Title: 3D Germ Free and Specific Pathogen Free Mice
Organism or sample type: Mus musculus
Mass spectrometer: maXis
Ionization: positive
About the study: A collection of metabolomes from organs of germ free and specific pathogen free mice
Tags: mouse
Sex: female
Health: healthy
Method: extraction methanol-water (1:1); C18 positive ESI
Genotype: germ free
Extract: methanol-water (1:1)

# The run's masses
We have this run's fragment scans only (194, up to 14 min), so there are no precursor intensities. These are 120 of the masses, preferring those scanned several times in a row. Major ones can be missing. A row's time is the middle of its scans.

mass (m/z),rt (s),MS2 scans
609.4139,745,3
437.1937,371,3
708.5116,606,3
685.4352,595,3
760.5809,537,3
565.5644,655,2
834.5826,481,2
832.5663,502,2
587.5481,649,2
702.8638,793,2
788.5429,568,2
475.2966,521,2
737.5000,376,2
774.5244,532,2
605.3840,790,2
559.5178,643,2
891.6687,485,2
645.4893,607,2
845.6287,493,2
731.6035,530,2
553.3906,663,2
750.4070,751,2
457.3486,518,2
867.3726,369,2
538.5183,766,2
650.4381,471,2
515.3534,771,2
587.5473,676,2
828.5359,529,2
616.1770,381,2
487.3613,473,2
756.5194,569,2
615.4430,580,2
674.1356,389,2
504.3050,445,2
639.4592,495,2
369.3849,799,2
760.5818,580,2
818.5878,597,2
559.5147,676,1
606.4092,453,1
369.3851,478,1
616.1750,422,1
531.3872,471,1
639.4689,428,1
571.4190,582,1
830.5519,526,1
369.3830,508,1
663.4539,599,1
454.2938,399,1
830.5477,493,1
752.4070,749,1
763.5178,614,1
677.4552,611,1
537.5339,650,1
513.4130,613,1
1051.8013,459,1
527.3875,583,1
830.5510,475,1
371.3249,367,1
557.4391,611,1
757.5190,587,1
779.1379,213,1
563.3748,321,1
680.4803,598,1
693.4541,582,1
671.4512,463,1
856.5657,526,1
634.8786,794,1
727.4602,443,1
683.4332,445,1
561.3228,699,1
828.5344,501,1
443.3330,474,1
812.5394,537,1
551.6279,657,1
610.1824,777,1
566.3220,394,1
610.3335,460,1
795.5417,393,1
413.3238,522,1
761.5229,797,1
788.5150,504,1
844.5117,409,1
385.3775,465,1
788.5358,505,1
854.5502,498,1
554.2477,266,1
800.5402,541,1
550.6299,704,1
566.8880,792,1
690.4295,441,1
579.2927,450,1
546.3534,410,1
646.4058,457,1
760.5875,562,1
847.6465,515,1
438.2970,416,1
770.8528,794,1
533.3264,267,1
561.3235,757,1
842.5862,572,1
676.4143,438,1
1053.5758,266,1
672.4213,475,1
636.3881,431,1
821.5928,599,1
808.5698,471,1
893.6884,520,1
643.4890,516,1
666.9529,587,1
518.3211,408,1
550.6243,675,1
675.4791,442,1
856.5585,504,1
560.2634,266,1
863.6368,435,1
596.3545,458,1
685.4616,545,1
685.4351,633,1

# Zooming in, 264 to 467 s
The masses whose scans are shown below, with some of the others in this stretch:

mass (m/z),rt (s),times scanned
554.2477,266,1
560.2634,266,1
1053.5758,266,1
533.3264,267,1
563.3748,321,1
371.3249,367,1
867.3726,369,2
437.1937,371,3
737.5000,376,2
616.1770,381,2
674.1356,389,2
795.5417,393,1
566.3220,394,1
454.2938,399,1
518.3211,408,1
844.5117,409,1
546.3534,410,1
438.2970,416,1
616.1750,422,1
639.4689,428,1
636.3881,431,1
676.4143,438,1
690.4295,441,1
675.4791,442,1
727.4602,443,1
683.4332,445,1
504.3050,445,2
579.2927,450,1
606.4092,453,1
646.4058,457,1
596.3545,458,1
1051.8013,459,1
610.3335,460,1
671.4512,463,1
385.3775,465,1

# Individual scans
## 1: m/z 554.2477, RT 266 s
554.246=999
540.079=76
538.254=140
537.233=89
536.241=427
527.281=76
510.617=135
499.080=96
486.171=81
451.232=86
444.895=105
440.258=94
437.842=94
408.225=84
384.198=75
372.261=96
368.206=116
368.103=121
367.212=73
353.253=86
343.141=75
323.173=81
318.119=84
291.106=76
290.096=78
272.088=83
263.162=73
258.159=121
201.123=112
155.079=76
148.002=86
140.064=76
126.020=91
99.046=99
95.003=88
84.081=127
Low-mass fragments fit 84.081 C5H10N+.

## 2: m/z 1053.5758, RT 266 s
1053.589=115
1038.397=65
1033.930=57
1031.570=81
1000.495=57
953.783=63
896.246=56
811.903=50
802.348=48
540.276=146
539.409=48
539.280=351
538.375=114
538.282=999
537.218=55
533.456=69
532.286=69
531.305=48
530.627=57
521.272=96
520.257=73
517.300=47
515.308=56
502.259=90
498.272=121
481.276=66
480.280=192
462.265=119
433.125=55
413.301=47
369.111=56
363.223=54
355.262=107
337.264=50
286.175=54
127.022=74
Ion formula probably C52H90N2NaO14S2+. Much of the strong signal is not assigned to this ion.

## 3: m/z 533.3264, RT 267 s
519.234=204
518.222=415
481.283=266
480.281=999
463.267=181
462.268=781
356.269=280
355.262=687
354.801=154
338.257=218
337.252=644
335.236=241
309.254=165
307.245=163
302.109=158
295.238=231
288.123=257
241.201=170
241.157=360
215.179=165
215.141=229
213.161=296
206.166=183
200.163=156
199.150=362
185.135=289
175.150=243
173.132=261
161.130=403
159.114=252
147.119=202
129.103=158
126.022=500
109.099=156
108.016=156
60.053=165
Ion formula C26H49N2O7S+; adduct and structure open. Likely class: Steroids and steroid derivatives.
Peak formulas, by exact mass:
  462.268 C26H40NO4S+
  355.262 C24H35O2+
  309.254 C18H33N2O2+
  307.245 C20H35S+
  302.109 C12H18N2O7+•
  295.238 C17H31N2O2+
  288.123 C16H18NO4+
  241.157 C17H21O+
  215.179 C16H23+
  213.161 C11H21N2O2+
  206.166 C14H22O+•
  185.135 C11H21S+
  175.150 C10H23S+
  173.132 C13H17+
  129.103 C6H13N2O+
  126.022 C2H8NO3S+

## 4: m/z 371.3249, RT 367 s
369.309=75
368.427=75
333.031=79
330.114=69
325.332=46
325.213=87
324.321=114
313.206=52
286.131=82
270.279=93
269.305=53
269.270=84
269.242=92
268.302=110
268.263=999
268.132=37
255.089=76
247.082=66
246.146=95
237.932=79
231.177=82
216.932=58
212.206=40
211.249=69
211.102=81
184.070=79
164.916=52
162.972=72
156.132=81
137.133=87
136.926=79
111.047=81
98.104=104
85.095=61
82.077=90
Ion formula C21H43N2O3+; adduct and structure open. This scan alone may not settle the call.
Peak formulas, by exact mass:
  270.279 C17H36NO+ (loss of C4H7NO2)
  268.263 C17H34NO+ (loss of C4H9NO2)

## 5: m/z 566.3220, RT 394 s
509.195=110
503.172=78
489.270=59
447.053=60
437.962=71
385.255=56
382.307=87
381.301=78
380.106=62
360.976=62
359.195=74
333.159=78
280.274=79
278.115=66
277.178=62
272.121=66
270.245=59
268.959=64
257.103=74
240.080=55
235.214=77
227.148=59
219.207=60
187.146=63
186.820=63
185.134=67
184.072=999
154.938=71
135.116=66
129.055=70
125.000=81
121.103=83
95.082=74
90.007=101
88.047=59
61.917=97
Ion formula C28H50NNaO7P+; adduct and structure open. This ion alone may not settle the call.
Peak formulas, by exact mass:
  381.301 C23H41O4+ (loss of C5H9NNaO3P)
  359.195 C16H33NaO5P+
  333.159 C17H27NaO3P+
  277.178 C15H26NaO3+
  154.938 CO7P+
  135.116 C10H15+
  129.055 C6H9O3+

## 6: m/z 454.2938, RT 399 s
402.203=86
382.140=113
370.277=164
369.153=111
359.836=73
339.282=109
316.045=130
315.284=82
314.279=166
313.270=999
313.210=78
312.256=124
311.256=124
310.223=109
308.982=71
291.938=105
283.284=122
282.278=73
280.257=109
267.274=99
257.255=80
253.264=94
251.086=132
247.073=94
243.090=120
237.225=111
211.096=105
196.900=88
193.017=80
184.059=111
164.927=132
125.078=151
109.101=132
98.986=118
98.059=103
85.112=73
Ion formula probably C21H45NO7P+.

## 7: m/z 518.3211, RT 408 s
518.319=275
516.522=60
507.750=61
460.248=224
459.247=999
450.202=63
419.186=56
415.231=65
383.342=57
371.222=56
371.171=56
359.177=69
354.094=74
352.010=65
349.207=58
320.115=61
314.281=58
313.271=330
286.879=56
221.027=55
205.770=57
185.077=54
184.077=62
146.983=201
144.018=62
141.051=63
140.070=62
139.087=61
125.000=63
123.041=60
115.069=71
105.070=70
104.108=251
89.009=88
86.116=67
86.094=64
Probably LPC 16:0, C24H50NO7P, as [M+Na]+.
Peak formulas, by exact mass:
  518.319 precursor
  459.247 C21H41NaO7P+ (loss of C3H9N)
  146.983 C2H5NaO4P+
  140.070 C7H10NO2+
  123.041 C5H8NaO2+
  105.070 C8H9+

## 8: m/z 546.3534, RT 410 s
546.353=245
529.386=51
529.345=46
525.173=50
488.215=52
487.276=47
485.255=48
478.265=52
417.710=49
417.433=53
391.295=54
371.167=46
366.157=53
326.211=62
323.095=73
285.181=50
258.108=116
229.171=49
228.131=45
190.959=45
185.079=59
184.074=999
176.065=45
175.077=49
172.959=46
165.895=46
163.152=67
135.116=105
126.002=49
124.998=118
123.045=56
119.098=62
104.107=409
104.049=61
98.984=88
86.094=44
LPC 20:3, C28H52NO7P, [M+H]+; lysophosphatidylcholine by its class-specific fragments. Double-bond position and branching are not determined.
Peak formulas, by exact mass:
  546.353 precursor
  326.211 C14H33NO5P+
  104.107 C5H14NO+
  104.049 C7H6N+
  98.984 H4O4P+

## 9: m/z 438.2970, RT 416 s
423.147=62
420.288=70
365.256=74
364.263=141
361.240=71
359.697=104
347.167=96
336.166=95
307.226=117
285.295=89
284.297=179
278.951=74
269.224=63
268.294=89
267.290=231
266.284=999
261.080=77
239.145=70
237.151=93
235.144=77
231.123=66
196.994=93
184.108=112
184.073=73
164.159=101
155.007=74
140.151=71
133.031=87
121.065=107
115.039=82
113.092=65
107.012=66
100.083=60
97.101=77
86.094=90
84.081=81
A weak lead: LPE O-16:1, C21H44NO6P, [M+H]+.
Peak formulas, by exact mass:
  420.288 C21H43NO5P+ (loss of H2O)
  364.263 C18H39NO4P+ (loss of C3H6O2)
  307.226 C19H31O3+
  266.284 C18H36N+ (loss of C3H9O6P)
  121.065 C8H9O+
  115.039 C5H7O3+
  97.101 C7H13+
  84.081 C5H10N+

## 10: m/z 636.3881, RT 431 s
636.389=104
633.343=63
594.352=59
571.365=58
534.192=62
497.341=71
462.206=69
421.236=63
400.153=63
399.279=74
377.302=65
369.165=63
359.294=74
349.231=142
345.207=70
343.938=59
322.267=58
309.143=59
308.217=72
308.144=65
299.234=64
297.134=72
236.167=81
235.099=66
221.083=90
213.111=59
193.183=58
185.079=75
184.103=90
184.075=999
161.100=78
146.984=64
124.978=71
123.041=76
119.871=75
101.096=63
Ion formula probably C31H59NO10P+. This scan alone may not settle the call.
Peak formulas, by exact mass:
  636.389 precursor
  497.341 C28H50O5P+ (loss of C3H9NO5)
  421.236 C20H38O7P+
  359.294 C24H39O2+
  345.207 C21H29O4+
  308.144 C23H18N+
  297.134 C15H21O6+
  213.111 C11H17O4+
  146.984 C4H4O4P+
  101.096 C6H13O+

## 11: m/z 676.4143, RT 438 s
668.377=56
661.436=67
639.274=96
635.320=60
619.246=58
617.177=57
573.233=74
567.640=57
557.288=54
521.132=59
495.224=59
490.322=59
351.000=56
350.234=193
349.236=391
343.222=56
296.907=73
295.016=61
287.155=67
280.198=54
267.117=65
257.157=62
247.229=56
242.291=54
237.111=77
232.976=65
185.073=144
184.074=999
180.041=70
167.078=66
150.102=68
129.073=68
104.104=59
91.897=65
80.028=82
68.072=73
Ion formula probably C34H63NO10P+. This scan alone may not settle the call.
Peak formulas, by exact mass:
  350.234 C20H32NO4+
  349.236 C21H33O4+
  343.222 C15H36O6P+
  267.117 C21H15+
  237.111 C13H17O4+
  180.041 C5H11NO4P+

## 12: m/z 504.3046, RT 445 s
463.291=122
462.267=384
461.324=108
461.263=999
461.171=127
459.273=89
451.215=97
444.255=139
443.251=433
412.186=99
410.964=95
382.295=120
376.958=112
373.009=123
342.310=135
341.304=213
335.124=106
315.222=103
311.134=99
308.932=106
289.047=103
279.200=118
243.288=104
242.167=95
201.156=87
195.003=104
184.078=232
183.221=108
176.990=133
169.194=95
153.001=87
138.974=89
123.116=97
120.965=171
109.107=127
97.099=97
Probably LPE 18:0, C23H48NO7P, as [M+Na]+.

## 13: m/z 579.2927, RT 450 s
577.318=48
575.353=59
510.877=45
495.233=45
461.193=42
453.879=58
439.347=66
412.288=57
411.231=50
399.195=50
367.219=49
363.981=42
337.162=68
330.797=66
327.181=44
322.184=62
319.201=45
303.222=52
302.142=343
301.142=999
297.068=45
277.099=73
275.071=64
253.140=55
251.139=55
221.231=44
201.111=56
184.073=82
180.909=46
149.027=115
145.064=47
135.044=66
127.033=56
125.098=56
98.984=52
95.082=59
Ion formula probably C32H44NaO8+.
Peak formulas, by exact mass:
  495.233 C27H36NaO7+ (loss of C5H8O)
  461.193 C26H30NaO6+ (loss of C6H14O2)
  399.195 C25H28NaO3+ (loss of C7H16O5)
  337.162 C16H26NaO6+
  327.181 C17H27O6+
  319.201 C21H28NaO+
  301.142 C16H22NaO4+
  275.071 C18H11O3+
  253.140 C12H22NaO4+
  251.139 C16H20NaO+
  201.111 C10H17O4+
  145.064 C10H9O+
  135.044 C8H7O2+

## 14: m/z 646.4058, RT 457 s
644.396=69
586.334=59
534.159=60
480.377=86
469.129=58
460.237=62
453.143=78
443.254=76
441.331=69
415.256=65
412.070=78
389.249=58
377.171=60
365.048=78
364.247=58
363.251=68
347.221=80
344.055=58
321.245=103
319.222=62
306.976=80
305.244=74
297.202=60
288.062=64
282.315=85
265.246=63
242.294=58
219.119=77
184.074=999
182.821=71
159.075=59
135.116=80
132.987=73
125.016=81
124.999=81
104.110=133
Ion formula probably C33H61NO9P+. Likely class: Glycerophospholipids.
Peak formulas, by exact mass:
  443.254 C23H40O6P+
  377.171 C17H30O7P+
  364.247 C21H34NO4+
  363.251 C22H35O4+
  347.221 C21H31O4+
  321.245 C23H31N+•
  288.062 C11H15NO6P+
  282.315 C19H40N+
  135.116 C10H15+
  124.999 C2H6O4P+

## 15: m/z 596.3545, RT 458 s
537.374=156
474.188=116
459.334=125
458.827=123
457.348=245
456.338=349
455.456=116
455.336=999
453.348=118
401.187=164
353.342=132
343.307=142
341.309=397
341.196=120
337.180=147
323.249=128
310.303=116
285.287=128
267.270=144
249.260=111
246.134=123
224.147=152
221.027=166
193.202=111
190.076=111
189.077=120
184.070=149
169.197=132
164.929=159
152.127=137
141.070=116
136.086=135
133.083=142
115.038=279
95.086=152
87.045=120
Ion formula C28H55NO10P+; adduct and structure open. This scan alone may not settle the call.

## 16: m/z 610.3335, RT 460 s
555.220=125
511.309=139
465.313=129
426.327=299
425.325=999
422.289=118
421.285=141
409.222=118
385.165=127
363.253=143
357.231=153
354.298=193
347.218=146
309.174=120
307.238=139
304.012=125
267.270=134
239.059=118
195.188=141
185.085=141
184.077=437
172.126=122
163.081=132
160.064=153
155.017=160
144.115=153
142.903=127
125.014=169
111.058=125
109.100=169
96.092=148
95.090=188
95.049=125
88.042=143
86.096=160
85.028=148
Low-mass fragments fit 86.096 C5H12N+, 85.028 C4H5O2+.

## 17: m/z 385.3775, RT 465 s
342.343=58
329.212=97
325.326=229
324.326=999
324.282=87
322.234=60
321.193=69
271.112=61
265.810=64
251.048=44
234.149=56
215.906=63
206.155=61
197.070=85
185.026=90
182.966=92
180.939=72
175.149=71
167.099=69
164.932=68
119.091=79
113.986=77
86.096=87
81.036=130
Ion formula probably C23H49N2O2+. This scan alone may not settle the call.
Peak formulas, by exact mass:
  324.326 C21H42NO+ (loss of C2H7NO)
  175.149 C13H19+
  86.096 C5H12N+
Candidates for C23H48N2O2 [M+H]+, with the chance of each:
  N,N-dimethyl-3-(octadecanoylamino)propan-1-amine oxide, CCCCCCCCCCCCCCCCCC(=O)NCCC[N+](C)(C)[O-] (13%)
  none of these (87%)

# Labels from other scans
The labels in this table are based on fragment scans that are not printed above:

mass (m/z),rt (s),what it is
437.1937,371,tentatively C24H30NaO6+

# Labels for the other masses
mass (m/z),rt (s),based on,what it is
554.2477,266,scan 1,unknown
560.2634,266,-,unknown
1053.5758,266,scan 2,tentatively C52H90N2NaO14S2+ (the spectrum may be mixed)
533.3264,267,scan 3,C26H49N2O7S+
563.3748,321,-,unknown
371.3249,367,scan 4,probably C21H43N2O3+
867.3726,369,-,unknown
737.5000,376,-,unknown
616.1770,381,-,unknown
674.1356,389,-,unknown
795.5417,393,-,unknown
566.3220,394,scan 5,probably C28H50NNaO7P+
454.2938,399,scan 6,tentatively C21H45NO7P+
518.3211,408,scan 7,"likely LPC 16:0, C24H50NO7P [M+Na]+"
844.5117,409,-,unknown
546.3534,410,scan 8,"LPC 20:3, C28H52NO7P [M+H]+"
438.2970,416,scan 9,"tentatively LPE O-16:1, C21H44NO6P [M+H]+"
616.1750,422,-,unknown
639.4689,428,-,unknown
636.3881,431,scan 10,tentatively C31H59NO10P+
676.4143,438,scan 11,tentatively C34H63NO10P+
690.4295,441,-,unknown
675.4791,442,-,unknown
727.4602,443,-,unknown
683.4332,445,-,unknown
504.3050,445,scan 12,"likely LPE 18:0, C23H48NO7P [M+Na]+"
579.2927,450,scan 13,tentatively C32H44NaO8+
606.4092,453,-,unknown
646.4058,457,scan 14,tentatively C33H61NO9P+
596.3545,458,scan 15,probably C28H55NO10P+
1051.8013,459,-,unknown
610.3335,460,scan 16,unknown
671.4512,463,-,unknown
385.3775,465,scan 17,tentatively C23H49N2O2+